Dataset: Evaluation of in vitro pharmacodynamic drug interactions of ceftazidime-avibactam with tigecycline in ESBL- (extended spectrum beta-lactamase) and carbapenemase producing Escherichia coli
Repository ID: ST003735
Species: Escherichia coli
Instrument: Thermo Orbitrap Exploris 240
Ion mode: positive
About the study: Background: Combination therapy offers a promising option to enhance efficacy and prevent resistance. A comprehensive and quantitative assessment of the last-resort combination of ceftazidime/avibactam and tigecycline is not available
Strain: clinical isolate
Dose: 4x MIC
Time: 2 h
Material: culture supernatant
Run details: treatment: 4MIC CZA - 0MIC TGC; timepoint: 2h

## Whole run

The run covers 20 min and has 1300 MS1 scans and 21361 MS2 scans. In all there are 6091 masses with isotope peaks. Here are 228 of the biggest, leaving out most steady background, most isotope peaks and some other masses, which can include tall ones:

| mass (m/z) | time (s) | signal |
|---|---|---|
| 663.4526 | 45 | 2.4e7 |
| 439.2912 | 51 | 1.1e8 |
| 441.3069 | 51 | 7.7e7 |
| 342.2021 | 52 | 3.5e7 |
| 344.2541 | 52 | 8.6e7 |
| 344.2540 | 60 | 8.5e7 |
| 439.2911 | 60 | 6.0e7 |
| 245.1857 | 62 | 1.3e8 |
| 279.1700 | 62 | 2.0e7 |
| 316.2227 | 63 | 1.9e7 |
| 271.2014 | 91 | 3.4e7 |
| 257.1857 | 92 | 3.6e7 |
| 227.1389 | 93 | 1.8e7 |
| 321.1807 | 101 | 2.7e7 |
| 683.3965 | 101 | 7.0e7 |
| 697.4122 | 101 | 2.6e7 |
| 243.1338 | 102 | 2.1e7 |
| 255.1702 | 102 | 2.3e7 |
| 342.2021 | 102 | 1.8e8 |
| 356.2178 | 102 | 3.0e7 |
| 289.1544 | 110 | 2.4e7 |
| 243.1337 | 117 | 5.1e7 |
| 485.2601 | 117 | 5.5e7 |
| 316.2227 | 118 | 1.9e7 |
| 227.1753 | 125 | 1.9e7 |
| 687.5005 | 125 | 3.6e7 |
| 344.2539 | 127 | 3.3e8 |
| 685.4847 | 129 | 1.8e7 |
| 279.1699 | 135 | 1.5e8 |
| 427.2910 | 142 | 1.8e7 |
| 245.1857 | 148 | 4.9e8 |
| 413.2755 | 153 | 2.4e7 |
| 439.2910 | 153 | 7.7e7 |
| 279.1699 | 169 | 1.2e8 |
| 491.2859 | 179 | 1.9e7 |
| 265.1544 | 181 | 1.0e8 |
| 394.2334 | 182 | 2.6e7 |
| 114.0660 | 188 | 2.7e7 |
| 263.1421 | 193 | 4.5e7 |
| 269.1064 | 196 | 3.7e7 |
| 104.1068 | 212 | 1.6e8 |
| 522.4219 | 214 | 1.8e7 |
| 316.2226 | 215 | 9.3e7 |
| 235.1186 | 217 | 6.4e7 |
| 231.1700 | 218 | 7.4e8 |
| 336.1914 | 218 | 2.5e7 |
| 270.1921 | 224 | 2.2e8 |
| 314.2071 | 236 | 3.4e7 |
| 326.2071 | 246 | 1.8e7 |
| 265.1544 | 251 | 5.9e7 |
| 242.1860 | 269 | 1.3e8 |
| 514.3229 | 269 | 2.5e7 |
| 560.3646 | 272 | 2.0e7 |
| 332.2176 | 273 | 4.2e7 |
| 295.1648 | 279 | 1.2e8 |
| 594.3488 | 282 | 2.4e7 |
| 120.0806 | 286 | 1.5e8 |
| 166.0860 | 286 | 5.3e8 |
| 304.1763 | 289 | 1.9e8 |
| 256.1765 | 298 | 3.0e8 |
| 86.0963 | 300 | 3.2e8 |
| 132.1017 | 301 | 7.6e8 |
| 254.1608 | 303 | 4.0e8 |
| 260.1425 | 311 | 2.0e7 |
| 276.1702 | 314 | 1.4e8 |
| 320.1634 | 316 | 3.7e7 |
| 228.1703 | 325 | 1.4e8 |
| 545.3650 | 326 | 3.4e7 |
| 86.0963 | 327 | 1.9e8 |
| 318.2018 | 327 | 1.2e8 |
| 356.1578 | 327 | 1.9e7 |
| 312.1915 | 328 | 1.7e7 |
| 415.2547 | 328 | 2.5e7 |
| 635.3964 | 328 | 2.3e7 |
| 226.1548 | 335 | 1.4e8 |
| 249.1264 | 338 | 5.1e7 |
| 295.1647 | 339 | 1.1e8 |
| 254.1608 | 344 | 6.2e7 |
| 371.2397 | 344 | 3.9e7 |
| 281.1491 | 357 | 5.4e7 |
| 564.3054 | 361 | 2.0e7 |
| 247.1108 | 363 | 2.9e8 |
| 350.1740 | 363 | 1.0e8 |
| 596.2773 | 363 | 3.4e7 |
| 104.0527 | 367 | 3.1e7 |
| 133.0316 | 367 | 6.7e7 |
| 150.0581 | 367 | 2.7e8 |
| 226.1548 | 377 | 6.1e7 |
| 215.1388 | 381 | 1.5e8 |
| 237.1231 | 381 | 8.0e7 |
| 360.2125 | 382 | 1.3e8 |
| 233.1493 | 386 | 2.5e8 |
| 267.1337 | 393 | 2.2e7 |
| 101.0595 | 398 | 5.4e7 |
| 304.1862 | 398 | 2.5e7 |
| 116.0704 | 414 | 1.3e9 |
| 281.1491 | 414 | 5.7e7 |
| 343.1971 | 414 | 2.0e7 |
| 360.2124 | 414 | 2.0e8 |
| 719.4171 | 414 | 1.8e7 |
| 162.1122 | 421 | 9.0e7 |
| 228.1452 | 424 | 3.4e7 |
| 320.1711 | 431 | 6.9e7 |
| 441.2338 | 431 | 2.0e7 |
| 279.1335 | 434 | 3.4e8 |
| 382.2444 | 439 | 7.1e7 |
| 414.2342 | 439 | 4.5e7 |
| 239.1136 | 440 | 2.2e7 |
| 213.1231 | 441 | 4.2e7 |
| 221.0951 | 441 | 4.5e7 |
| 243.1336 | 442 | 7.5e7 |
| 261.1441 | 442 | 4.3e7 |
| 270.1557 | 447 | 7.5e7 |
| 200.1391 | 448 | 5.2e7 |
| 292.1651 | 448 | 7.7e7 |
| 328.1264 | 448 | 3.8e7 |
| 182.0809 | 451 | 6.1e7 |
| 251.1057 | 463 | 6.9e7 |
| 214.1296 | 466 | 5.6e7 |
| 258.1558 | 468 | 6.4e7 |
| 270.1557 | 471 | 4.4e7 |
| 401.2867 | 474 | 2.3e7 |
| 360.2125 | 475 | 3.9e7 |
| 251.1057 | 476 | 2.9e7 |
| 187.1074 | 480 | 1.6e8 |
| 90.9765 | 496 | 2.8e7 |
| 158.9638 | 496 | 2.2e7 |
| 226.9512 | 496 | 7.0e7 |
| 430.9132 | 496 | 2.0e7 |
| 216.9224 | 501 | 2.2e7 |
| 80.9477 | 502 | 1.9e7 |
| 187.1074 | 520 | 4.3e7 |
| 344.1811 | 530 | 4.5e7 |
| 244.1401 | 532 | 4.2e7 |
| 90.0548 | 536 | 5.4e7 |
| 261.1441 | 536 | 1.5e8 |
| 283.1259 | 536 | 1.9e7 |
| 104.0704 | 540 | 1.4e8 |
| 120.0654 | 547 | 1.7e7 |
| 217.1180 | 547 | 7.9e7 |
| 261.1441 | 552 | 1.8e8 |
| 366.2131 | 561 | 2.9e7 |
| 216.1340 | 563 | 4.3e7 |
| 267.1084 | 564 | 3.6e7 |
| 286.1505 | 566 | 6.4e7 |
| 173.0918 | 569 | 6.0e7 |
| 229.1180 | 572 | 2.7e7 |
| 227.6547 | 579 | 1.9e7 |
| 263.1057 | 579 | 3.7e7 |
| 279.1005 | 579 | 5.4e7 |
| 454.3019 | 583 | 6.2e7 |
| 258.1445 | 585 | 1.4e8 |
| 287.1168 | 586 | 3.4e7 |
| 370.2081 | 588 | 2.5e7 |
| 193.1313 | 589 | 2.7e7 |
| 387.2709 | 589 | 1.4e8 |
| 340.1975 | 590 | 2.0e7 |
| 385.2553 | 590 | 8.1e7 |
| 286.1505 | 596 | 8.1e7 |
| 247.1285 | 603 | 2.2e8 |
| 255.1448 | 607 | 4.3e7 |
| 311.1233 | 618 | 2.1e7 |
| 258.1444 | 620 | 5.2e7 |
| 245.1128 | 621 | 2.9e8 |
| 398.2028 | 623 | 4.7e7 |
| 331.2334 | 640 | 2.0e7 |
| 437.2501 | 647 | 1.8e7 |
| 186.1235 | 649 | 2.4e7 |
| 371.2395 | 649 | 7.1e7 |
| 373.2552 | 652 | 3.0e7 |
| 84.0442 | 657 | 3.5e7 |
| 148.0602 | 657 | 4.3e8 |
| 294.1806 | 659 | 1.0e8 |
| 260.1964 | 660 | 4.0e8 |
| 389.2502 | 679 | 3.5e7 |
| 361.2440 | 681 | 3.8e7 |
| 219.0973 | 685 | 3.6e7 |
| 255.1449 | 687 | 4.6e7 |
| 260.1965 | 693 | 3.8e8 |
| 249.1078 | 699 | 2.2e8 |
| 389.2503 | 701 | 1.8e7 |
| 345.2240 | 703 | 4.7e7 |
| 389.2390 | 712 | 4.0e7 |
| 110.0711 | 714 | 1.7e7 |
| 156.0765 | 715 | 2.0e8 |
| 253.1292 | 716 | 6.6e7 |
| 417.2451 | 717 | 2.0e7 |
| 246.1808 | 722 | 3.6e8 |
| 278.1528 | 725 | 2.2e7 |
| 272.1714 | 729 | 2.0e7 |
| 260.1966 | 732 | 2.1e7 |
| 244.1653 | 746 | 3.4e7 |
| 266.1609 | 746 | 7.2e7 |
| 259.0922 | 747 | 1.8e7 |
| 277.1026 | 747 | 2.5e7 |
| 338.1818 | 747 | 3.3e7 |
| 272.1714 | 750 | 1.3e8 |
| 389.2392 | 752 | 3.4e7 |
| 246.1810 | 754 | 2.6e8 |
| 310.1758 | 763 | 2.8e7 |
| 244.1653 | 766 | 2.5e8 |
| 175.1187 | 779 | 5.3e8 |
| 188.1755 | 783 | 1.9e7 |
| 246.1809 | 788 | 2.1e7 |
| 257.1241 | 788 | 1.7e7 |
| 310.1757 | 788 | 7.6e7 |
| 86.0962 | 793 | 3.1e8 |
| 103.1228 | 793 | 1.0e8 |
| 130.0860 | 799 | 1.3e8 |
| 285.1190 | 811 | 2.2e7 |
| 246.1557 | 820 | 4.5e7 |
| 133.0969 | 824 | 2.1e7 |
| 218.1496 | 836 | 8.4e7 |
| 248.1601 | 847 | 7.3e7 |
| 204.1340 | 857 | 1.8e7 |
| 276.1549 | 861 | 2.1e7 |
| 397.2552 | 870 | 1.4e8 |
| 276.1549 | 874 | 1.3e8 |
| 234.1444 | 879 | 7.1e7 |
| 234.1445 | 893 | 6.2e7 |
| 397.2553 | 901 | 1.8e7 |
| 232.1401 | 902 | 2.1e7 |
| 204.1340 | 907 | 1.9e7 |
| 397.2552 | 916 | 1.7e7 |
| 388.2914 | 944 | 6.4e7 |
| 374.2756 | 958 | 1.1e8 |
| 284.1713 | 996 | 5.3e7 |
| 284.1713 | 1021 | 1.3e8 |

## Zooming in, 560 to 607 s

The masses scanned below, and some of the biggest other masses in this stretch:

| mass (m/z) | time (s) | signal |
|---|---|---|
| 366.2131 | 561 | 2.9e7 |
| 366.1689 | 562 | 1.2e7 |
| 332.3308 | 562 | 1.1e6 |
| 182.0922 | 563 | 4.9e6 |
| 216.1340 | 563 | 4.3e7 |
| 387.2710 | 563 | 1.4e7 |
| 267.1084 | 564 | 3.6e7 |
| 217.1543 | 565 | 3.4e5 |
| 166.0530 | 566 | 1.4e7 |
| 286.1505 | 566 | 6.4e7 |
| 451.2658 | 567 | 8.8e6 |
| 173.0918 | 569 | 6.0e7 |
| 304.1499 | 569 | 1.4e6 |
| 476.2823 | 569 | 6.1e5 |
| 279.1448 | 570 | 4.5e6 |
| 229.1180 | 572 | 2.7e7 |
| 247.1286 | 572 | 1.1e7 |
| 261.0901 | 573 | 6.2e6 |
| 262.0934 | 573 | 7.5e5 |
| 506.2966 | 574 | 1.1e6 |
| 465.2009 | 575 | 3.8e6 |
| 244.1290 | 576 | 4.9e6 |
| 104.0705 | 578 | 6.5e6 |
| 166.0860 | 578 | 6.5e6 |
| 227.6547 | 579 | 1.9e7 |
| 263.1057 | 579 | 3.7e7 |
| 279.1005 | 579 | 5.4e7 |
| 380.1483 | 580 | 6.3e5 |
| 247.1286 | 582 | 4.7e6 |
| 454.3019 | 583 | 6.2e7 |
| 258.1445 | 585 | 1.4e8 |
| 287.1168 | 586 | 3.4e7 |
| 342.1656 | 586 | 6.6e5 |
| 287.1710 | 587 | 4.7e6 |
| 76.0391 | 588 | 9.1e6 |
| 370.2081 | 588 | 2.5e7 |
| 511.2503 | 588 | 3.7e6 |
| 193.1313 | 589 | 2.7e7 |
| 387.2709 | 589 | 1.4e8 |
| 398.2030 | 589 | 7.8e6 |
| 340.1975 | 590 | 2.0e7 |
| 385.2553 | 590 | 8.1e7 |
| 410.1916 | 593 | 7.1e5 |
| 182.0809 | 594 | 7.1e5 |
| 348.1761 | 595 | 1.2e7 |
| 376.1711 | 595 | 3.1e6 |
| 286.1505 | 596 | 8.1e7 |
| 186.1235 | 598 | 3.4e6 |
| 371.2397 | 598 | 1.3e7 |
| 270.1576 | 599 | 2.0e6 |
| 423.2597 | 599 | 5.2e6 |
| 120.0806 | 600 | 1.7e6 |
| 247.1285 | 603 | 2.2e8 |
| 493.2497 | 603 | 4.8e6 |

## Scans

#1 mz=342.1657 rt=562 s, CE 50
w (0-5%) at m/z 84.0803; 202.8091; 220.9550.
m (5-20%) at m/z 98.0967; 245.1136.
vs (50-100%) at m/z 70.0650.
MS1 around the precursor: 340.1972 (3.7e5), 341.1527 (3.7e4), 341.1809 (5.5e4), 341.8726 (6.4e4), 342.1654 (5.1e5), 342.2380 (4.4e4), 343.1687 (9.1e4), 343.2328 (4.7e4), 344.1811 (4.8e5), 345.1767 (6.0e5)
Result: Likely formula C15H23N3O6 ([M+H]+, ion C15H24N3O6+).
Possible structures for C15H23N3O6 [M+H]+ (probability): Pro-Pro-Glu, O=C(O)CCC(NC(=O)C1CCCN1C(=O)C1CCCN1)C(=O)O (19%) | O=C(O)CC(NC(=O)C1CCN(C(=O)C2CCCN2)CC1)C(=O)O (in silico) (6%) | none of these (75%)
Peak assignments: 70.0650 C4H8N+ | 84.0803 C5H10N+ | 98.0967 C6H12N+ | 245.1136 C10H17N2O5+ (loss of C5H7NO)

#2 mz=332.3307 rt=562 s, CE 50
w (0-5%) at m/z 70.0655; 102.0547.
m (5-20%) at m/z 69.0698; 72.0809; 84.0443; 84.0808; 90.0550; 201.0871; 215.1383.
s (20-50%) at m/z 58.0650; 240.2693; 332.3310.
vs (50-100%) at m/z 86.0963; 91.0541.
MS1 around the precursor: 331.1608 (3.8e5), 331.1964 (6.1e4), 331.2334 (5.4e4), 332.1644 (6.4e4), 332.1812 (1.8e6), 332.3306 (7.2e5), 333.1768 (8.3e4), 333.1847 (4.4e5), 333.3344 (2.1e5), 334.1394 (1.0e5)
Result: [M]+ of C23H42N; probably Benzyl-dimethyl-tetradecylammonium, CCCCCCCCCCCCCC[N+](C)(C)Cc1ccccc1 or a near isomer. Likely class: Benzene and substituted derivatives. The spectrum may be mixed.
Peak assignments: 58.0650 C3H8N+ | 69.0698 C5H9+ | 72.0809 C4H10N+ | 84.0808 C5H10N+ | 86.0963 C5H12N+ | 91.0541 C7H7+ | 240.2693 C16H34N+ (loss of C7H8) | 332.3310 C23H42N+ precursor

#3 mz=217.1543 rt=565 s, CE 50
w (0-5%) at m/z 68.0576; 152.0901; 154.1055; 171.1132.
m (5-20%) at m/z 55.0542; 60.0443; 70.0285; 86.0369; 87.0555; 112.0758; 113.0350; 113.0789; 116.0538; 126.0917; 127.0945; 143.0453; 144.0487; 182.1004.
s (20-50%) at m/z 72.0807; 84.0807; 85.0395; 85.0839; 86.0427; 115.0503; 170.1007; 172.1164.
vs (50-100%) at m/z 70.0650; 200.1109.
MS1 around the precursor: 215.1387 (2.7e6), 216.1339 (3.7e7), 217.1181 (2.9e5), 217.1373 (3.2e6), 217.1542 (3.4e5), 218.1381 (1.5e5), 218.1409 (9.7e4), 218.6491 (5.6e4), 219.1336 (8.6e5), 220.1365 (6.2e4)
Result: Composition C10H21N2O3+; not identified further. A better scan would help confirm this. Much of the strong signal is not assigned to this ion. The spectrum may be mixed.

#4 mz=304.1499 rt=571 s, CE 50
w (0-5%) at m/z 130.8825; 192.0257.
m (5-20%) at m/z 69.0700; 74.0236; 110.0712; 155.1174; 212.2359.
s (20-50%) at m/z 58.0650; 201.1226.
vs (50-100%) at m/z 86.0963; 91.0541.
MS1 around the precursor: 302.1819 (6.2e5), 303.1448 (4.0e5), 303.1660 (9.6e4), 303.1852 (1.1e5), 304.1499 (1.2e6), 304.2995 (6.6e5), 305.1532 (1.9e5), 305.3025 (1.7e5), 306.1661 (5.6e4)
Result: Likely formula C12H21N3O6 ([M+H]+, ion C12H22N3O6+).
Peak assignments: 58.0650 C3H8N+ | 69.0700 C5H9+ | 74.0236 C2H4NO2+ | 86.0963 C5H12N+ | 91.0541 C7H7+ | 110.0712 C5H8N3+ | 155.1174 C8H15N2O+ | 201.1226 C9H17N2O3+

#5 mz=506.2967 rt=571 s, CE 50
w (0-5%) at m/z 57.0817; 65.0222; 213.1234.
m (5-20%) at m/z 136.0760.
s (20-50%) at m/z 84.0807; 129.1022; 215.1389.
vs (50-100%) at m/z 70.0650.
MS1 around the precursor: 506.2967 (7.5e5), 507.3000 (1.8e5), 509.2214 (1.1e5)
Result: Composition C25H40N5O6+; not identified further. Likely class: Polypeptides.
Peak assignments: 70.0650 C4H8N+ | 84.0807 C5H10N+ | 129.1022 C6H13N2O+ | 136.0760 C8H10NO+ | 213.1234 C10H17N2O3+ | 215.1389 C10H19N2O3+

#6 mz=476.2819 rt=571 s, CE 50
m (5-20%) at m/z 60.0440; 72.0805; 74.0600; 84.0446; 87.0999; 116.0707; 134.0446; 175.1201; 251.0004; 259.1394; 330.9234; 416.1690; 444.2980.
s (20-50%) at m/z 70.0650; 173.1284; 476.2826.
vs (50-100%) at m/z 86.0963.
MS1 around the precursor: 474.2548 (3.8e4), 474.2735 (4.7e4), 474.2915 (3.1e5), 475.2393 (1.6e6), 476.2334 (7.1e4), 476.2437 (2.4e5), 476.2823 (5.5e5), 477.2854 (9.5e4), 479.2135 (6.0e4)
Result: Likely formula C19H37N7O7 ([M+H]+, ion C19H38N7O7+).
Peak assignments: 60.0440 C2H6NO+ | 70.0650 C4H8N+ | 72.0805 C4H10N+ | 74.0600 C3H8NO+ | 84.0446 C4H6NO+ | 86.0963 C5H12N+ | 116.0707 C5H10NO2+ | 134.0446 C4H8NO4+ | 173.1284 C8H17N2O2+ | 259.1394 C10H19N4O4+ | 476.2826 C19H38N7O7+ precursor

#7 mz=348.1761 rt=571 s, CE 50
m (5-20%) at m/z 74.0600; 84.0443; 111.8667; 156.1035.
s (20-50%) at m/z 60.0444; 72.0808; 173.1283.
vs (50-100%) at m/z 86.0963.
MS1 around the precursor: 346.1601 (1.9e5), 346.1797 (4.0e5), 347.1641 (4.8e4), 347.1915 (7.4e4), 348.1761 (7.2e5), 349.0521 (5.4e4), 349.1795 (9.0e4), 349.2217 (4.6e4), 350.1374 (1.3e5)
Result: Likely formula C14H25N3O7 ([M+H]+, ion C14H26N3O7+). Likely class: Polypeptides.
Possible structures for C14H25N3O7 [M+H]+ (probability): Ile-Ser-Glu, CCC(C)C(N)C(=O)NC(CO)C(=O)NC(CCC(=O)O)C(=O)O (45%) | Ile-Glu-Ser, CCC(C)C(N)C(=O)NC(CCC(=O)O)C(=O)NC(CO)C(=O)O (4%) | none of these (51%)
Peak assignments: 60.0444 C2H6NO+ | 72.0808 C4H10N+ | 74.0600 C3H8NO+ | 84.0443 C4H6NO+ | 86.0963 C5H12N+ | 173.1283 C8H17N2O2+

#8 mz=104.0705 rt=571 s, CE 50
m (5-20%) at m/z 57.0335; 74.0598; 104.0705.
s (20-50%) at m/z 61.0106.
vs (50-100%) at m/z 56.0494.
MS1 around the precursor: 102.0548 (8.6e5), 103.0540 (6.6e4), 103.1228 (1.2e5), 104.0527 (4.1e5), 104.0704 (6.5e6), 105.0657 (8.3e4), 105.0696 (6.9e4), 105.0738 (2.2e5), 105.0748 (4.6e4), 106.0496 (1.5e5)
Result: Composition C4H10NO2+; not identified further.
Peak assignments: 56.0494 C3H6N+ (loss of CH4O2) | 57.0335 C3H5O+ (loss of CH5NO) | 74.0598 C3H8NO+ (loss of CH2O) | 104.0705 C4H10NO2+ precursor

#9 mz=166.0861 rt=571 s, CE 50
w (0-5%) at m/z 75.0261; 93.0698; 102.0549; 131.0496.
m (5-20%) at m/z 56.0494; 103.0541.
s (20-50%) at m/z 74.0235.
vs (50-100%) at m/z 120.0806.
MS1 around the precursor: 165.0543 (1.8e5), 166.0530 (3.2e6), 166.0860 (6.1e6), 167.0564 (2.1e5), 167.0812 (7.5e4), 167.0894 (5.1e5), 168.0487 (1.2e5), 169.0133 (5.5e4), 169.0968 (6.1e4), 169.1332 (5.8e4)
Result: Composition C9H12NO2+; not identified further. Likely class: Carboxylic acids and derivatives.
Peak assignments: 56.0494 C3H6N+ | 74.0235 C2H4NO2+ (loss of C7H8) | 102.0549 C4H8NO2+ (loss of C5H4) | 103.0541 C8H7+ (loss of CH5NO2) | 120.0806 C8H10N+ (loss of CH2O2)

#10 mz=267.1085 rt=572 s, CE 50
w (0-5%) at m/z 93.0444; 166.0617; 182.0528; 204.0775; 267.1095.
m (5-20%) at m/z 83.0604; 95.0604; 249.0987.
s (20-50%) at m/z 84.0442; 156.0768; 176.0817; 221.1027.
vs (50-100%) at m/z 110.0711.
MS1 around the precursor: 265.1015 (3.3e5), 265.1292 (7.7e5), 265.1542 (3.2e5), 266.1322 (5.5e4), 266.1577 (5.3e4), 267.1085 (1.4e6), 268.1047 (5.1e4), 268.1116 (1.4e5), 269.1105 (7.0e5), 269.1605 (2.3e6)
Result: Composition C11H15N4O4+; not identified further. Likely class: Carboxylic acids and derivatives.
Peak assignments: 83.0604 C4H7N2+ | 84.0442 C4H6NO+ | 95.0604 C5H7N2+ | 110.0711 C5H8N3+ | 156.0768 C6H10N3O2+ | 166.0617 C7H8N3O2+ | 176.0817 C9H10N3O+ (loss of C2H5NO3) | 204.0775 C10H10N3O2+ (loss of CH5NO2) | 221.1027 C10H13N4O2+ (loss of CH2O2) | 249.0987 C11H13N4O3+ (loss of H2O) | 267.1095 C11H15N4O4+ precursor

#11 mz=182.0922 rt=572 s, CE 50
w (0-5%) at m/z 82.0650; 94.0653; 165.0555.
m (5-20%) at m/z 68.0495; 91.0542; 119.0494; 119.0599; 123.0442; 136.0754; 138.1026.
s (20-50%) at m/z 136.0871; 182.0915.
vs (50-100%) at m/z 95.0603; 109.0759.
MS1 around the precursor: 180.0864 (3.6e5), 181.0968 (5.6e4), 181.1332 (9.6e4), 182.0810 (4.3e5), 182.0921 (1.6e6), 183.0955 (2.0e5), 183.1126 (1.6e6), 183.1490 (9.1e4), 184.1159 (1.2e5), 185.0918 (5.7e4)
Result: Likely formula C8H11N3O2 ([M+H]+, ion C8H12N3O2+). Likely class: Carboxylic acids and derivatives.
Possible structures for C8H11N3O2 [M+H]+ (probability): CC1NC(C(=O)O)Cc2[nH]cnc21 (36%) | CC1(C(=O)O)Cc2nc[nH]c2CN1 (10%) | CC1(C(=O)O)NCCc2[nH]cnc21 (4%) | Cn1cnc2c1CC(C(=O)O)NC2 (3%) | none of these (47%)
Peak assignments: 68.0495 C4H6N+ | 82.0650 C5H8N+ | 91.0542 C7H7+ (loss of CH5N3O2) | 95.0603 C5H7N2+ (loss of C3H5NO2) | 109.0759 C6H9N2+ (loss of C2H3NO2) | 119.0599 C7H7N2+ (loss of CH5NO2) | 123.0442 C7H7O2+ (loss of CH5N3) | 136.0871 C7H10N3+ (loss of CH2O2) | 138.1026 C7H12N3+ (loss of CO2) | 182.0915 C8H12N3O2+ precursor

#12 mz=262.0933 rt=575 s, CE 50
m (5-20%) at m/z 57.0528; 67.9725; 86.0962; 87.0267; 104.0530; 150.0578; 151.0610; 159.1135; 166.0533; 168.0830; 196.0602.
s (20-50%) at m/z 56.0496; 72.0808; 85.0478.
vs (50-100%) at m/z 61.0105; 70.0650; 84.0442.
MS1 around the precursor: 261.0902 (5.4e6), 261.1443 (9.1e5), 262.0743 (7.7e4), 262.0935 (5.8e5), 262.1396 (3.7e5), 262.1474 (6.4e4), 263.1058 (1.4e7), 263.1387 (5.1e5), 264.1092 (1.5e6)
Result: [M+H]+ of C10H16N2O4S; a weak lead is PyroGlu-Met, CSCCC(NC(=O)C1CCC(=O)N1)C(=O)O or something close to it. Likely class: Carboxylic acids and derivatives. The selected precursor is its M+1 isotope peak.

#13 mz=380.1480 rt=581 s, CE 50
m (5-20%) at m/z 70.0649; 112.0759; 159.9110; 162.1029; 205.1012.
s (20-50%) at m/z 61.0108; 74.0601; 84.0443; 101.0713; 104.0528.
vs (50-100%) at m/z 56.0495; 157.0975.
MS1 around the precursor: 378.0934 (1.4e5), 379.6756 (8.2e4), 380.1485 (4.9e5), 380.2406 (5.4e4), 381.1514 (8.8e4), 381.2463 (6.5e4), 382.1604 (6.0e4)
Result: [M+H]+ of C14H25N3O7S; a weak lead is Thr-Met-Glu, CSCCC(NC(=O)C(N)C(C)O)C(=O)NC(CCC(=O)O)C(=O)O or something close to it.
Peak assignments: 56.0495 C3H6N+ | 61.0108 C2H5S+ | 70.0649 C4H8N+ | 74.0601 C3H8NO+ | 84.0443 C4H6NO+ | 101.0713 C4H9N2O+ | 104.0528 C4H10NS+ | 112.0759 C6H10NO+ | 157.0975 C7H13N2O2+ | 162.1029 C9H12N3+ | 205.1012 C8H17N2O2S+

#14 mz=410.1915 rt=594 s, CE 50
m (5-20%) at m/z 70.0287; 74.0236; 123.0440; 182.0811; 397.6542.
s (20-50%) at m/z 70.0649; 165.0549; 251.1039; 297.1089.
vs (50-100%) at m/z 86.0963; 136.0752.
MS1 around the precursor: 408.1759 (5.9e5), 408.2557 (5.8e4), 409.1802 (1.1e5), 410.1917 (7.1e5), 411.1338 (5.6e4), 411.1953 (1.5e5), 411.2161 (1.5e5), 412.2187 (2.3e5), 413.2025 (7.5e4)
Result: [M+H]+ of C19H27N3O7; a weak lead is Ile-Asp-Tyr, CCC(C)C(N)C(=O)NC(CC(=O)O)C(=O)NC(Cc1ccc(O)cc1)C(=O)O or something close to it.
Possible structures for C19H27N3O7 [M+H]+ (probability): Ile-Asp-Tyr, CCC(C)C(N)C(=O)NC(CC(=O)O)C(=O)NC(Cc1ccc(O)cc1)C(=O)O (10%) | Leu-Asp-Tyr, CC(C)CC(N)C(=O)NC(CC(=O)O)C(=O)NC(Cc1ccc(O)cc1)C(=O)O (7%) | none of these (83%)
Peak assignments: 70.0287 C3H4NO+ | 70.0649 C4H8N+ | 74.0236 C2H4NO2+ | 86.0963 C5H12N+ | 123.0440 C7H7O2+ | 136.0752 C8H10NO+ | 165.0549 C9H9O3+ | 182.0811 C9H12NO3+

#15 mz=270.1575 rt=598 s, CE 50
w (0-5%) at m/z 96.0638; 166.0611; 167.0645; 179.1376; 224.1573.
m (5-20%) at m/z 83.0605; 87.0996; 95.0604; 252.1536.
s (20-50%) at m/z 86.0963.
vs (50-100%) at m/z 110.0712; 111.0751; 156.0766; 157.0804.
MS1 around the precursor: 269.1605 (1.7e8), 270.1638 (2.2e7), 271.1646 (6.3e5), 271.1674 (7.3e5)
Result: Low-mass fragments fit 156.0766 C6H10N3O2+, 110.0712 C5H8N3+, 95.0604 C5H7N2+, 86.0963 C5H12N+, 83.0605 C4H7N2+. Possible markers: 110.0712 (histidine immonium), 86.0963 (leucine or isoleucine immonium). No formula scored well. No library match. The spectrum may be mixed.

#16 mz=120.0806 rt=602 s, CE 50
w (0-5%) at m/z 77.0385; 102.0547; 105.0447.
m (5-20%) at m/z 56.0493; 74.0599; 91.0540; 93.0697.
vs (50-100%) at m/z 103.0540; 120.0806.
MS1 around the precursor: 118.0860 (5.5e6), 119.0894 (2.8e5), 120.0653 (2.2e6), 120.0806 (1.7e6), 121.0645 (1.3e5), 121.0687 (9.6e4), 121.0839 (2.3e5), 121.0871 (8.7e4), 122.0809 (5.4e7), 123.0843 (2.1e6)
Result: Composition C8H10N+; not identified further. May be an in-source fragment.
Peak assignments: 56.0493 C3H6N+ (loss of C5H4) | 77.0385 C6H5+ (loss of C2H5N) | 91.0540 C7H7+ (loss of CH3N) | 93.0697 C7H9+ (loss of HCN) | 103.0540 C8H7+ (loss of NH3) | 120.0806 C8H10N+ precursor

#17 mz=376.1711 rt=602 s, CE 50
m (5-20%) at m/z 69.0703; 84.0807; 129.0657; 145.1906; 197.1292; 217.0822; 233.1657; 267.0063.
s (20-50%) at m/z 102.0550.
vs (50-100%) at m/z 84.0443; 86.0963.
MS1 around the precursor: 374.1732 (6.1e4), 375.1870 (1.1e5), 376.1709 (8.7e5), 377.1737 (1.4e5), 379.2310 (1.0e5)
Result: Likely formula C15H25N3O8 ([M+H]+, ion C15H26N3O8+). Likely class: Polypeptides.
Peak assignments: 69.0703 C5H9+ | 84.0443 C4H6NO+ | 84.0807 C5H10N+ | 86.0963 C5H12N+ | 102.0550 C4H8NO2+ | 129.0657 C5H9N2O2+ | 197.1292 C10H17N2O2+ | 217.0822 C8H13N2O5+

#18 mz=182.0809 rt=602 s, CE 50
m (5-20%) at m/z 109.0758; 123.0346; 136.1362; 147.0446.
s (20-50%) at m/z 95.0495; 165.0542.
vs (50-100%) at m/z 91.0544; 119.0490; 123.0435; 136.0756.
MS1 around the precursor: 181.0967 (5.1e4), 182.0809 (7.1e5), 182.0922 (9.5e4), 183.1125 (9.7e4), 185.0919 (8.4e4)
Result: C9H11NO3, seen as [M+H]+. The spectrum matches Tyrosine, NC(Cc1ccc(O)cc1)C(=O)O (MSI level 2). Compound class: Carboxylic acids and derivatives.
Peak assignments: 91.0544 C7H7+ (loss of C2H5NO3) | 95.0495 C6H7O+ (loss of C3H5NO2) | 119.0490 C8H7O+ (loss of CH5NO2) | 123.0435 C7H7O2+ (loss of C2H5NO) | 136.0756 C8H10NO+ (loss of CH2O2) | 147.0446 C9H7O2+ (loss of H2O + NH3) | 165.0542 C9H9O3+ (loss of NH3)

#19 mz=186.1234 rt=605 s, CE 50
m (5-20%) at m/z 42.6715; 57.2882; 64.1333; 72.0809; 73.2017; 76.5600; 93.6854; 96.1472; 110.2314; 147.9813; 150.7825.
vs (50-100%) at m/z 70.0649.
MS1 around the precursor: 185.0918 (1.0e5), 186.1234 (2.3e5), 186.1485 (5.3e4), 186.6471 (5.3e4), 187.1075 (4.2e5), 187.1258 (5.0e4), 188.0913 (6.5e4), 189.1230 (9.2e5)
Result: Likely formula C8H15N3O2 ([M+H]+, ion C8H16N3O2+).
Peak assignments: 70.0649 C4H8N+ | 72.0809 C4H10N+

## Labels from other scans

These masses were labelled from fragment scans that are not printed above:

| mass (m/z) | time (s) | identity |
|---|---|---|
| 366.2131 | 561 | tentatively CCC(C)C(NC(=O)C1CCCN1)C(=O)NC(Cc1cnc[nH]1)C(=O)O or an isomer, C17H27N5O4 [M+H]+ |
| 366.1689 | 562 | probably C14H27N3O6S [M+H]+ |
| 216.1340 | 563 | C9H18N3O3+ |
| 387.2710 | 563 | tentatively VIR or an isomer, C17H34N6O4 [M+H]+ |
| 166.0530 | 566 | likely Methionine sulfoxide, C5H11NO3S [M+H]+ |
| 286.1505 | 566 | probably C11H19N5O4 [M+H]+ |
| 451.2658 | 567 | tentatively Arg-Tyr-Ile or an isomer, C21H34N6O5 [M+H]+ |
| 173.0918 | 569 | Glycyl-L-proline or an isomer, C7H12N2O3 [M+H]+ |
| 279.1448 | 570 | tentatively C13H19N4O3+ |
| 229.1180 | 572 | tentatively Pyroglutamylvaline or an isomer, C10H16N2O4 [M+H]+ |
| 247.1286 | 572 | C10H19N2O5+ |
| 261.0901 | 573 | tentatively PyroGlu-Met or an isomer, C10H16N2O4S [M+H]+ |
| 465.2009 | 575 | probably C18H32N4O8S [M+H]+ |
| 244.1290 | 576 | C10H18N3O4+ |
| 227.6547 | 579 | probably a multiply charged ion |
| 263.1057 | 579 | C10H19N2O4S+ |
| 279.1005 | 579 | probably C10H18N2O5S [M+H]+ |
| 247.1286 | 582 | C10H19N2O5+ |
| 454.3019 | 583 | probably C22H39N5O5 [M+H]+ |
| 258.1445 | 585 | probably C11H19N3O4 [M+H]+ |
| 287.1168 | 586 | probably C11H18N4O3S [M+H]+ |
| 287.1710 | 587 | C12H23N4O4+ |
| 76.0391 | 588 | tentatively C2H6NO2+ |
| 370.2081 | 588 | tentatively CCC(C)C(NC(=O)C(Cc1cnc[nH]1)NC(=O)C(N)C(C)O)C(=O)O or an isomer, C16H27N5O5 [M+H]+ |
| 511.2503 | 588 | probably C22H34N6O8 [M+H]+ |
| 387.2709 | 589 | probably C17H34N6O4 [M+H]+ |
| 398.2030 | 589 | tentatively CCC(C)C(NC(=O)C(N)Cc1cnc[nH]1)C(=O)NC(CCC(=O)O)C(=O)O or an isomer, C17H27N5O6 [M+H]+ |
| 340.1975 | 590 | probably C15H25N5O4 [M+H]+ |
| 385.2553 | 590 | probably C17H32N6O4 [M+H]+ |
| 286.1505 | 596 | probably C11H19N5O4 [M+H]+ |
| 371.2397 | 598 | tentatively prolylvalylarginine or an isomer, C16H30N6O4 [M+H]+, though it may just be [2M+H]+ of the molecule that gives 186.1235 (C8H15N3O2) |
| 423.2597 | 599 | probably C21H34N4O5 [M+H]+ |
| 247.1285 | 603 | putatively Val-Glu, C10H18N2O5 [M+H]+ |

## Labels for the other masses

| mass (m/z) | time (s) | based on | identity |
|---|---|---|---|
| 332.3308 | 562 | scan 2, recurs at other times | likely Benzyl-dimethyl-tetradecylammonium or an isomer, C23H42N [M]+ (the spectrum may be mixed), usually a lab contaminant (perhaps background, or a peak's tail) |
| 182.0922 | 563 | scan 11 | probably C8H11N3O2 [M+H]+ |
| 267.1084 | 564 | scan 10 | C11H15N4O4+ |
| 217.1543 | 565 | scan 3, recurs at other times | probably C10H21N2O3+ (the spectrum may be mixed) (perhaps background, or a peak's tail) |
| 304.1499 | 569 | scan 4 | probably C12H21N3O6 [M+H]+ |
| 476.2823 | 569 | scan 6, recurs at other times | probably C19H37N7O7 [M+H]+ (perhaps background, or a peak's tail) |
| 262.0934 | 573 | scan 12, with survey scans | probably an isotope peak of 261.0901 |
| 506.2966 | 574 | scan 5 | C25H40N5O6+ |
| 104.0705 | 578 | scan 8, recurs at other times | C4H10NO2+ (perhaps background, or a peak's tail) |
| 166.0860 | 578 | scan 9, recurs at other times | C9H12NO2+ (perhaps background, or a peak's tail) |
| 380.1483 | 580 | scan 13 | tentatively Thr-Met-Glu or an isomer, C14H25N3O7S [M+H]+ |
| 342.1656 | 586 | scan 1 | probably C15H23N3O6 [M+H]+ |
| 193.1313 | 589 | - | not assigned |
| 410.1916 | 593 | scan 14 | tentatively Ile-Asp-Tyr or an isomer, C19H27N3O7 [M+H]+ |
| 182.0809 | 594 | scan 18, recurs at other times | putatively Tyrosine, C9H11NO3 [M+H]+ (perhaps background, or a peak's tail) |
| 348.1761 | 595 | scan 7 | probably C14H25N3O7 [M+H]+ |
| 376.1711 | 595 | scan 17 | probably C15H25N3O8 [M+H]+ |
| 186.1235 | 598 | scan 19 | probably C8H15N3O2 [M+H]+ |
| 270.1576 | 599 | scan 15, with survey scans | probably an isotope peak of 269.1605 |
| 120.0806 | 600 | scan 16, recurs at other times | C8H10N+ (perhaps background, or a peak's tail) |
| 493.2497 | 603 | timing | probably [2M+H]+ of the molecule that gives 247.1285 (putatively Val-Glu) |

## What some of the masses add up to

- At 603 s, 2 masses probably come from one molecule, putatively Val-Glu (C10H18N2O5): 247.1285 [M+H]+ and 493.2497 [2M+H]+.